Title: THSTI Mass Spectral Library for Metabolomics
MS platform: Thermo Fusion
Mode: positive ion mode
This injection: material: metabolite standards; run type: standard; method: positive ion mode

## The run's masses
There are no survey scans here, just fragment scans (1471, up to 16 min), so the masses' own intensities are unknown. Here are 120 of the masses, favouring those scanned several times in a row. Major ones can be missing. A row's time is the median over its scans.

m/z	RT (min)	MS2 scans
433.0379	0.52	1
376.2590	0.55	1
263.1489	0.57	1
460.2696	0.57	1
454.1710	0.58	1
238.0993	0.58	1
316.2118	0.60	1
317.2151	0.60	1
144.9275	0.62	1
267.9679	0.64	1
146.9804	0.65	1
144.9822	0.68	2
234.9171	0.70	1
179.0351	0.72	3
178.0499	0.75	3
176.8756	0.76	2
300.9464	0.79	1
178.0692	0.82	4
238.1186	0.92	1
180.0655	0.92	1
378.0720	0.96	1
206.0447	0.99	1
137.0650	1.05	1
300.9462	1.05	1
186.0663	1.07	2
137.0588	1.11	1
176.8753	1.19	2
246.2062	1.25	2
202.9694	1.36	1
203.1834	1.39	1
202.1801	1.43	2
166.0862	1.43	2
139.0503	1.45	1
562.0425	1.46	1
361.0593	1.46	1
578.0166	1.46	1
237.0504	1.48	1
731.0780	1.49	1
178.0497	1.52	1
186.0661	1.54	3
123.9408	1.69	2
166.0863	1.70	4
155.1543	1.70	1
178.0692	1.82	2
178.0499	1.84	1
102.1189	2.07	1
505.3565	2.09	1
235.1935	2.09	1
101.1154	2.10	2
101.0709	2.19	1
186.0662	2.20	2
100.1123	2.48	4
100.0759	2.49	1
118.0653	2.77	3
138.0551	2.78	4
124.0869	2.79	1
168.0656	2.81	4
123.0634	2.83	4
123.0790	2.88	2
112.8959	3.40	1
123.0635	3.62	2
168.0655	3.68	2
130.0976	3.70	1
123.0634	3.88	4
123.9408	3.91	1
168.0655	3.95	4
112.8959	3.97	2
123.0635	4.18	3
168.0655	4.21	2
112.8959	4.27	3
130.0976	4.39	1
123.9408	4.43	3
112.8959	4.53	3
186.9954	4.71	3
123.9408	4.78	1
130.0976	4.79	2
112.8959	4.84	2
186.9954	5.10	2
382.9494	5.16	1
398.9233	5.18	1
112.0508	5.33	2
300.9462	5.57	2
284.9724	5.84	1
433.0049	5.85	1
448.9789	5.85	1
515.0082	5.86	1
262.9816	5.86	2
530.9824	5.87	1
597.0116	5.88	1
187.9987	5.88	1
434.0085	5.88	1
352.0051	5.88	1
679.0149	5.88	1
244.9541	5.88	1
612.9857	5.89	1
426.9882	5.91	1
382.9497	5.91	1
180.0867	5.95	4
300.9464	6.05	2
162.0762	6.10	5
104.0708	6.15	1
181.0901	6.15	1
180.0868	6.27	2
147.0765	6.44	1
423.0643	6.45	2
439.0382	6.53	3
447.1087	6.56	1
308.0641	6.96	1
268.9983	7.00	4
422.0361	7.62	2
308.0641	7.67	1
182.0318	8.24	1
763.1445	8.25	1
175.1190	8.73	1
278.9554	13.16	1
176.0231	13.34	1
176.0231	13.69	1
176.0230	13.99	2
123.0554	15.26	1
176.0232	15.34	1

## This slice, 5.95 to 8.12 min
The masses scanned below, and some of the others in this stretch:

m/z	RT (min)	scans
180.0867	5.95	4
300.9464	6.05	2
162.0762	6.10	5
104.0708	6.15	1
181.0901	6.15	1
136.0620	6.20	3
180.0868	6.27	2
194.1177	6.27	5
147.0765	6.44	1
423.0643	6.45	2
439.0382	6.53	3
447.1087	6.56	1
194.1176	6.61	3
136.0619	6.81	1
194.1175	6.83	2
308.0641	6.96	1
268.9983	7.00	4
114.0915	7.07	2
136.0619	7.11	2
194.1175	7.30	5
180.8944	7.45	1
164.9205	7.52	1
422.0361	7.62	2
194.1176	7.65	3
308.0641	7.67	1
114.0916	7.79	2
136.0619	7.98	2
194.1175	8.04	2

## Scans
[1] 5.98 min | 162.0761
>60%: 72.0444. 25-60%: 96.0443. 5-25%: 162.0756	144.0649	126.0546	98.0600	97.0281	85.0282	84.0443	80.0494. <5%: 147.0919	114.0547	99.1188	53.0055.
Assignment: Composition C6H12NO4+; not identified further.
Peak formulas, by exact mass: 162.0756 C6H12NO4+ precursor; 144.0649 C6H10NO3+ loss of H2O; 126.0546 C6H8NO2+ loss of 2 H2O; 98.0600 C5H8NO+ loss of CH2O2 + H2O; 97.0281 C5H5O2+; 96.0443 C5H6NO+; 85.0282 C4H5O2+ loss of C2H7NO2; 84.0443 C4H6NO+ loss of C2H6O3; 80.0494 C5H6N+; 72.0444 C3H6NO+ loss of C3H6O3

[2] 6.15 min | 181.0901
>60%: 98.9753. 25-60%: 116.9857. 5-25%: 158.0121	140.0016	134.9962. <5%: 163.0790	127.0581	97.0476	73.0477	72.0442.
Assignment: Composition C6H14NO5+; not identified further. What was isolated is the M+1 isotope of that ion.

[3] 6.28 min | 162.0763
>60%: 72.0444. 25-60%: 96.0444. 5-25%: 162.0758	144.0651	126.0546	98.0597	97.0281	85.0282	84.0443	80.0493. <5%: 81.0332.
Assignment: Composition C6H12NO4+; not identified further. Likely class: Organooxygen compounds.
Peak formulas, by exact mass: 162.0758 C6H12NO4+ precursor; 144.0651 C6H10NO3+ loss of H2O; 126.0546 C6H8NO2+ loss of 2 H2O; 98.0597 C5H8NO+ loss of CH2O2 + H2O; 97.0281 C5H5O2+; 96.0444 C5H6NO+; 85.0282 C4H5O2+ loss of C2H7NO2; 84.0443 C4H6NO+ loss of C2H6O3; 81.0332 C5H5O+; 80.0493 C5H6N+; 72.0444 C3H6NO+ loss of C3H6O3

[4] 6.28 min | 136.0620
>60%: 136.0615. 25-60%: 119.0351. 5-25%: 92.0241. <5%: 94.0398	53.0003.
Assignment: Composition C5H6N5+; not identified further.
Peak formulas, by exact mass: 136.0615 C5H6N5+ precursor; 119.0351 C5H3N4+ loss of NH3; 94.0398 C4H4N3+ loss of CH2N2; 92.0241 C4H2N3+ loss of CH4N2

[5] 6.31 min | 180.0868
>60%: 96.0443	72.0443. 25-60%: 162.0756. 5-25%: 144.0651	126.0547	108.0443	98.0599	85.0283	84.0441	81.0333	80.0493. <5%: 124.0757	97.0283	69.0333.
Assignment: C6H14NO5+; most likely C6H13NO5 as [M+H]+. No structure assigned.
Peak formulas, by exact mass: 162.0756 C6H12NO4+ loss of H2O; 144.0651 C6H10NO3+ loss of 2 H2O; 126.0547 C6H8NO2+ loss of 3 H2O; 108.0443 C6H6NO+; 98.0599 C5H8NO+; 96.0443 C5H6NO+; 85.0283 C4H5O2+; 84.0441 C4H6NO+; 81.0333 C5H5O+; 80.0493 C5H6N+; 72.0443 C3H6NO+; 69.0333 C4H5O+
Candidates for C6H13NO5 [M+H]+, with the chance of each: 0.08 3-amino-5-(hydroxymethyl)oxane-2,4,6-triol, NC1C(O)OC(O)C(CO)C1O; 0.08 Glucosamine, NC1C(O)OC(CO)C(O)C1O; 0.06 2-amino-3,4,5,6-tetrahydroxyhexanal, NC(C=O)C(O)C(O)C(O)CO; 0.78 none of these

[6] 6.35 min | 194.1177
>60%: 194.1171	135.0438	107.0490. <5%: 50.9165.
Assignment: Composition C11H16NO2+; not identified further.
Peak formulas, by exact mass: 194.1171 C11H16NO2+ precursor; 135.0438 C8H7O2+ loss of C3H9N; 107.0490 C7H7O+ loss of C4H9NO

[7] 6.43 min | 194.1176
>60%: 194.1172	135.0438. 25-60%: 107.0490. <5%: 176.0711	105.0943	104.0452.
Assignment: Composition C11H16NO2+; not identified further.
Peak formulas, by exact mass: 194.1172 C11H16NO2+ precursor; 135.0438 C8H7O2+ loss of C3H9N; 107.0490 C7H7O+ loss of C4H9NO

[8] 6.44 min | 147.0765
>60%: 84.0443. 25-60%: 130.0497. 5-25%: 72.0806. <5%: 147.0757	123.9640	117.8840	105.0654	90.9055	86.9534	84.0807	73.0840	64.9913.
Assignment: [M+H]+ of C5H10N2O3, probably Glutamine, NC(=O)CCC(N)C(=O)O.
Peak formulas, by exact mass: 147.0757 C5H11N2O3+ precursor; 130.0497 C5H8NO3+ loss of NH3; 105.0654 C3H9N2O2+ loss of C2H2O; 84.0443 C4H6NO+ loss of CH5NO2; 72.0806 C4H10N+ loss of CHNO3
Candidates for C5H10N2O3 [M+H]+, with the chance of each: 0.90 Glutamine, NC(=O)CCC(N)C(=O)O; 0.10 none of these

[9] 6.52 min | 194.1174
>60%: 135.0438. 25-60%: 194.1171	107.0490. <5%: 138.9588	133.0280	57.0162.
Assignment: Composition C11H16NO2+; not identified further.
Peak formulas, by exact mass: 194.1171 C11H16NO2+ precursor; 135.0438 C8H7O2+ loss of C3H9N; 107.0490 C7H7O+ loss of C4H9NO

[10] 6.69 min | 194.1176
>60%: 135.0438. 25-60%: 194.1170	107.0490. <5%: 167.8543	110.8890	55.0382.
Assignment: Composition C11H16NO2+; not identified further.
Peak formulas, by exact mass: 194.1170 C11H16NO2+ precursor; 135.0438 C8H7O2+ loss of C3H9N; 107.0490 C7H7O+ loss of C4H9NO

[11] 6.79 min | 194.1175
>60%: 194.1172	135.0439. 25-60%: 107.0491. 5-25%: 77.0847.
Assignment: Composition C11H16NO2+; not identified further.
Peak formulas, by exact mass: 194.1172 C11H16NO2+ precursor; 135.0439 C8H7O2+ loss of C3H9N; 107.0491 C7H7O+ loss of C4H9NO

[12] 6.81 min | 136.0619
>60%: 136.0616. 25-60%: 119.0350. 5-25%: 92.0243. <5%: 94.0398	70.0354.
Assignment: Composition C5H6N5+; not identified further.
Peak formulas, by exact mass: 136.0616 C5H6N5+ precursor; 119.0350 C5H3N4+ loss of NH3; 94.0398 C4H4N3+ loss of CH2N2; 92.0243 C4H2N3+ loss of CH4N2

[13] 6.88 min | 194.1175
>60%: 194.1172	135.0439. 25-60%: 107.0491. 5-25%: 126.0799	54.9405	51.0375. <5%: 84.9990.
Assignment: Composition C11H16NO2+; not identified further.
Peak formulas, by exact mass: 194.1172 C11H16NO2+ precursor; 135.0439 C8H7O2+ loss of C3H9N; 107.0491 C7H7O+ loss of C4H9NO

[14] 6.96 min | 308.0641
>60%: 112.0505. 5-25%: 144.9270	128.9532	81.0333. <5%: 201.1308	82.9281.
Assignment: Low-mass fragments fit 112.0505 C4H6N3O+, 81.0333 C5H5O+. Ranked ion formulas (unconfirmed): C14H9F3N3O2+, score 0.21.

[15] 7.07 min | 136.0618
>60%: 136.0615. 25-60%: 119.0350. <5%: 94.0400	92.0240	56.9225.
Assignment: Composition C5H6N5+; not identified further.
Peak formulas, by exact mass: 136.0615 C5H6N5+ precursor; 119.0350 C5H3N4+ loss of NH3; 94.0400 C4H4N3+ loss of CH2N2; 92.0240 C4H2N3+ loss of CH4N2

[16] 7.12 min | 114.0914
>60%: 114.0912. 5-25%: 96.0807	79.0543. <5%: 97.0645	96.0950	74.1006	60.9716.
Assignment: Composition C6H12NO+; not identified further.
Peak formulas, by exact mass: 114.0912 C6H12NO+ precursor; 97.0645 C6H9O+ loss of NH3; 96.0807 C6H10N+ loss of H2O; 79.0543 C6H7+ loss of H2O + NH3

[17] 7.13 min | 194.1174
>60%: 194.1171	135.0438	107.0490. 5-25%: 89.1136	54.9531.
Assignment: Composition C11H16NO2+; not identified further.
Peak formulas, by exact mass: 194.1171 C11H16NO2+ precursor; 135.0438 C8H7O2+ loss of C3H9N; 107.0490 C7H7O+ loss of C4H9NO

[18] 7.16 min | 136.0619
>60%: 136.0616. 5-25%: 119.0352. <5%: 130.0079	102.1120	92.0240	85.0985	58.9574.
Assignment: Composition C5H6N5+; not identified further. Likely class: Imidazopyrimidines.
Peak formulas, by exact mass: 136.0616 C5H6N5+ precursor; 119.0352 C5H3N4+ loss of NH3; 92.0240 C4H2N3+ loss of CH4N2

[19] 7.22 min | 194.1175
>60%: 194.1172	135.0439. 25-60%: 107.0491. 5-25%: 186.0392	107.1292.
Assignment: Composition C11H16NO2+; not identified further.
Peak formulas, by exact mass: 194.1172 C11H16NO2+ precursor; 135.0439 C8H7O2+ loss of C3H9N; 107.0491 C7H7O+ loss of C4H9NO

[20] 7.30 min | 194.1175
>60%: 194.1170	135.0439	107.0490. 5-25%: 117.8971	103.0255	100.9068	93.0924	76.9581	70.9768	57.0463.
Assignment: Composition C11H16NO2+; not identified further.
Peak formulas, by exact mass: 194.1170 C11H16NO2+ precursor; 135.0439 C8H7O2+ loss of C3H9N; 107.0490 C7H7O+ loss of C4H9NO

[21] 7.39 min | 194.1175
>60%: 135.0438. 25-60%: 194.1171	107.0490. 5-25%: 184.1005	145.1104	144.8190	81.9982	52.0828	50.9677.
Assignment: Composition C11H16NO2+; not identified further.
Peak formulas, by exact mass: 194.1171 C11H16NO2+ precursor; 135.0438 C8H7O2+ loss of C3H9N; 107.0490 C7H7O+ loss of C4H9NO

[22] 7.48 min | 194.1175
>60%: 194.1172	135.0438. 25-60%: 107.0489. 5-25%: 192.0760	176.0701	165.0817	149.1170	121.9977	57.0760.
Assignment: Composition C11H16NO2+; not identified further.
Peak formulas, by exact mass: 194.1172 C11H16NO2+ precursor; 135.0438 C8H7O2+ loss of C3H9N; 107.0489 C7H7O+ loss of C4H9NO

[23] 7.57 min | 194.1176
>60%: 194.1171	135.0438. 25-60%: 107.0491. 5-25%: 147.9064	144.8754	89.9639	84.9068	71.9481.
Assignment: Composition C11H16NO2+; not identified further.
Peak formulas, by exact mass: 194.1171 C11H16NO2+ precursor; 135.0438 C8H7O2+ loss of C3H9N; 107.0491 C7H7O+ loss of C4H9NO

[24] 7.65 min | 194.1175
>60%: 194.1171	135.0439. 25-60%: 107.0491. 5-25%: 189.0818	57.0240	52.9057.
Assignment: Composition C11H16NO2+; not identified further.
Peak formulas, by exact mass: 194.1171 C11H16NO2+ precursor; 135.0439 C8H7O2+ loss of C3H9N; 107.0491 C7H7O+ loss of C4H9NO

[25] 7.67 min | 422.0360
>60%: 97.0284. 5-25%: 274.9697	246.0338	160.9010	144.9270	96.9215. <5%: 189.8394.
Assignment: Ion formula probably C9H18N3O12P2+.
Peak formulas, by exact mass: 274.9697 C7H4N2O8P+; 97.0284 C5H5O2+
Candidates for C9H14N2O12P2 [M+NH4]+, with the chance of each: 0.21 Uridine 5'-diphosphate, O=c1ccn(C2OC(COP(=O)(O)OP(=O)(O)O)C(O)C2O)c(=O)[nH]1; 0.79 none of these

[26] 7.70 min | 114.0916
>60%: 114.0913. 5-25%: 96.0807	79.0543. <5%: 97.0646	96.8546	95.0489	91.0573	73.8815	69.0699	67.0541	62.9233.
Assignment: Composition C6H12NO+; not identified further.
Peak formulas, by exact mass: 114.0913 C6H12NO+ precursor; 97.0646 C6H9O+ loss of NH3; 96.0807 C6H10N+ loss of H2O; 79.0543 C6H7+ loss of H2O + NH3; 69.0699 C5H9+ loss of CH3NO; 67.0541 C5H7+ loss of CH5NO

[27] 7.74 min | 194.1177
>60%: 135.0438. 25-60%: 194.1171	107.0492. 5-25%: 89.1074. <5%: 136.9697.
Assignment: Composition C11H16NO2+; not identified further.
Peak formulas, by exact mass: 194.1171 C11H16NO2+ precursor; 135.0438 C8H7O2+ loss of C3H9N; 107.0492 C7H7O+ loss of C4H9NO

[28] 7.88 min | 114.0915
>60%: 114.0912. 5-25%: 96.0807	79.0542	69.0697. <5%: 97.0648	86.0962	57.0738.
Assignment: Composition C6H12NO+; not identified further.
Peak formulas, by exact mass: 114.0912 C6H12NO+ precursor; 97.0648 C6H9O+ loss of NH3; 96.0807 C6H10N+ loss of H2O; 86.0962 C5H12N+ loss of CO; 79.0542 C6H7+ loss of H2O + NH3; 69.0697 C5H9+ loss of CH3NO

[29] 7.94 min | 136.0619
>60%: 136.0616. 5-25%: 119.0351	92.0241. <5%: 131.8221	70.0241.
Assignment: Composition C5H6N5+; not identified further.
Peak formulas, by exact mass: 136.0616 C5H6N5+ precursor; 119.0351 C5H3N4+ loss of NH3; 92.0241 C4H2N3+ loss of CH4N2

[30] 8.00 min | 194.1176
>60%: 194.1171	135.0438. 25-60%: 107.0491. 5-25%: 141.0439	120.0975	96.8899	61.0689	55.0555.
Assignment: Composition C11H16NO2+; not identified further.
Peak formulas, by exact mass: 194.1171 C11H16NO2+ precursor; 135.0438 C8H7O2+ loss of C3H9N; 107.0491 C7H7O+ loss of C4H9NO

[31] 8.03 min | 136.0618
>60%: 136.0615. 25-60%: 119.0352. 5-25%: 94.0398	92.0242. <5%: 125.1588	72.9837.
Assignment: Composition C5H6N5+; not identified further.
Peak formulas, by exact mass: 136.0615 C5H6N5+ precursor; 119.0352 C5H3N4+ loss of NH3; 94.0398 C4H4N3+ loss of CH2N2; 92.0242 C4H2N3+ loss of CH4N2

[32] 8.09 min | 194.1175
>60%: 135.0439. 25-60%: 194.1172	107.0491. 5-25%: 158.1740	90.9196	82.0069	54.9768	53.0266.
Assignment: Composition C11H16NO2+; not identified further.
Peak formulas, by exact mass: 194.1172 C11H16NO2+ precursor; 135.0439 C8H7O2+ loss of C3H9N; 107.0491 C7H7O+ loss of C4H9NO

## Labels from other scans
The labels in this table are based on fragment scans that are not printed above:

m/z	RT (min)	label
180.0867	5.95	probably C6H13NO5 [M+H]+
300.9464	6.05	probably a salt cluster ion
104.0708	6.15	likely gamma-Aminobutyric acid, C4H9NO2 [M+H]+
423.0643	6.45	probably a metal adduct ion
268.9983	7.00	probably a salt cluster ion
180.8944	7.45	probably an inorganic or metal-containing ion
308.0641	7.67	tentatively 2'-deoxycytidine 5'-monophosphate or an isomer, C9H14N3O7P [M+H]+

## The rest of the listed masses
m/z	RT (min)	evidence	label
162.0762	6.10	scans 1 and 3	C6H12NO4+
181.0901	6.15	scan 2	perhaps an isotope peak of C6H14NO5+
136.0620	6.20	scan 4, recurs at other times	C5H6N5+ (perhaps background, or a peak's tail)
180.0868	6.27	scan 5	probably C6H13NO5 [M+H]+
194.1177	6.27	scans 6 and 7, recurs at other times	C11H16NO2+ (perhaps background, or a peak's tail)
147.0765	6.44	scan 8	likely Glutamine, C5H10N2O3 [M+H]+
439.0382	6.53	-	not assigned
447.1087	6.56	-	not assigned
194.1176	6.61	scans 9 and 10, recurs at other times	C11H16NO2+ (perhaps background, or a peak's tail)
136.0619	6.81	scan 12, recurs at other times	C5H6N5+ (perhaps background, or a peak's tail)
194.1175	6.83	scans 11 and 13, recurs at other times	C11H16NO2+ (perhaps background, or a peak's tail)
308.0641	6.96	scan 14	not assigned
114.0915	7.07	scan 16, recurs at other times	C6H12NO+ (perhaps background, or a peak's tail)
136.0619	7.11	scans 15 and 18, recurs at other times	C5H6N5+ (perhaps background, or a peak's tail)
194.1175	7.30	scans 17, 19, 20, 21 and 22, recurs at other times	C11H16NO2+ (perhaps background, or a peak's tail)
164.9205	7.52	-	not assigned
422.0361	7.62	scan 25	tentatively C9H18N3O12P2+
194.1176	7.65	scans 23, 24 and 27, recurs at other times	C11H16NO2+ (perhaps background, or a peak's tail)
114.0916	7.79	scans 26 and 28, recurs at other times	C6H12NO+ (perhaps background, or a peak's tail)
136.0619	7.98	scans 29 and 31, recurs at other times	C5H6N5+ (perhaps background, or a peak's tail)
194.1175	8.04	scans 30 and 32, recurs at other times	C11H16NO2+ (perhaps background, or a peak's tail)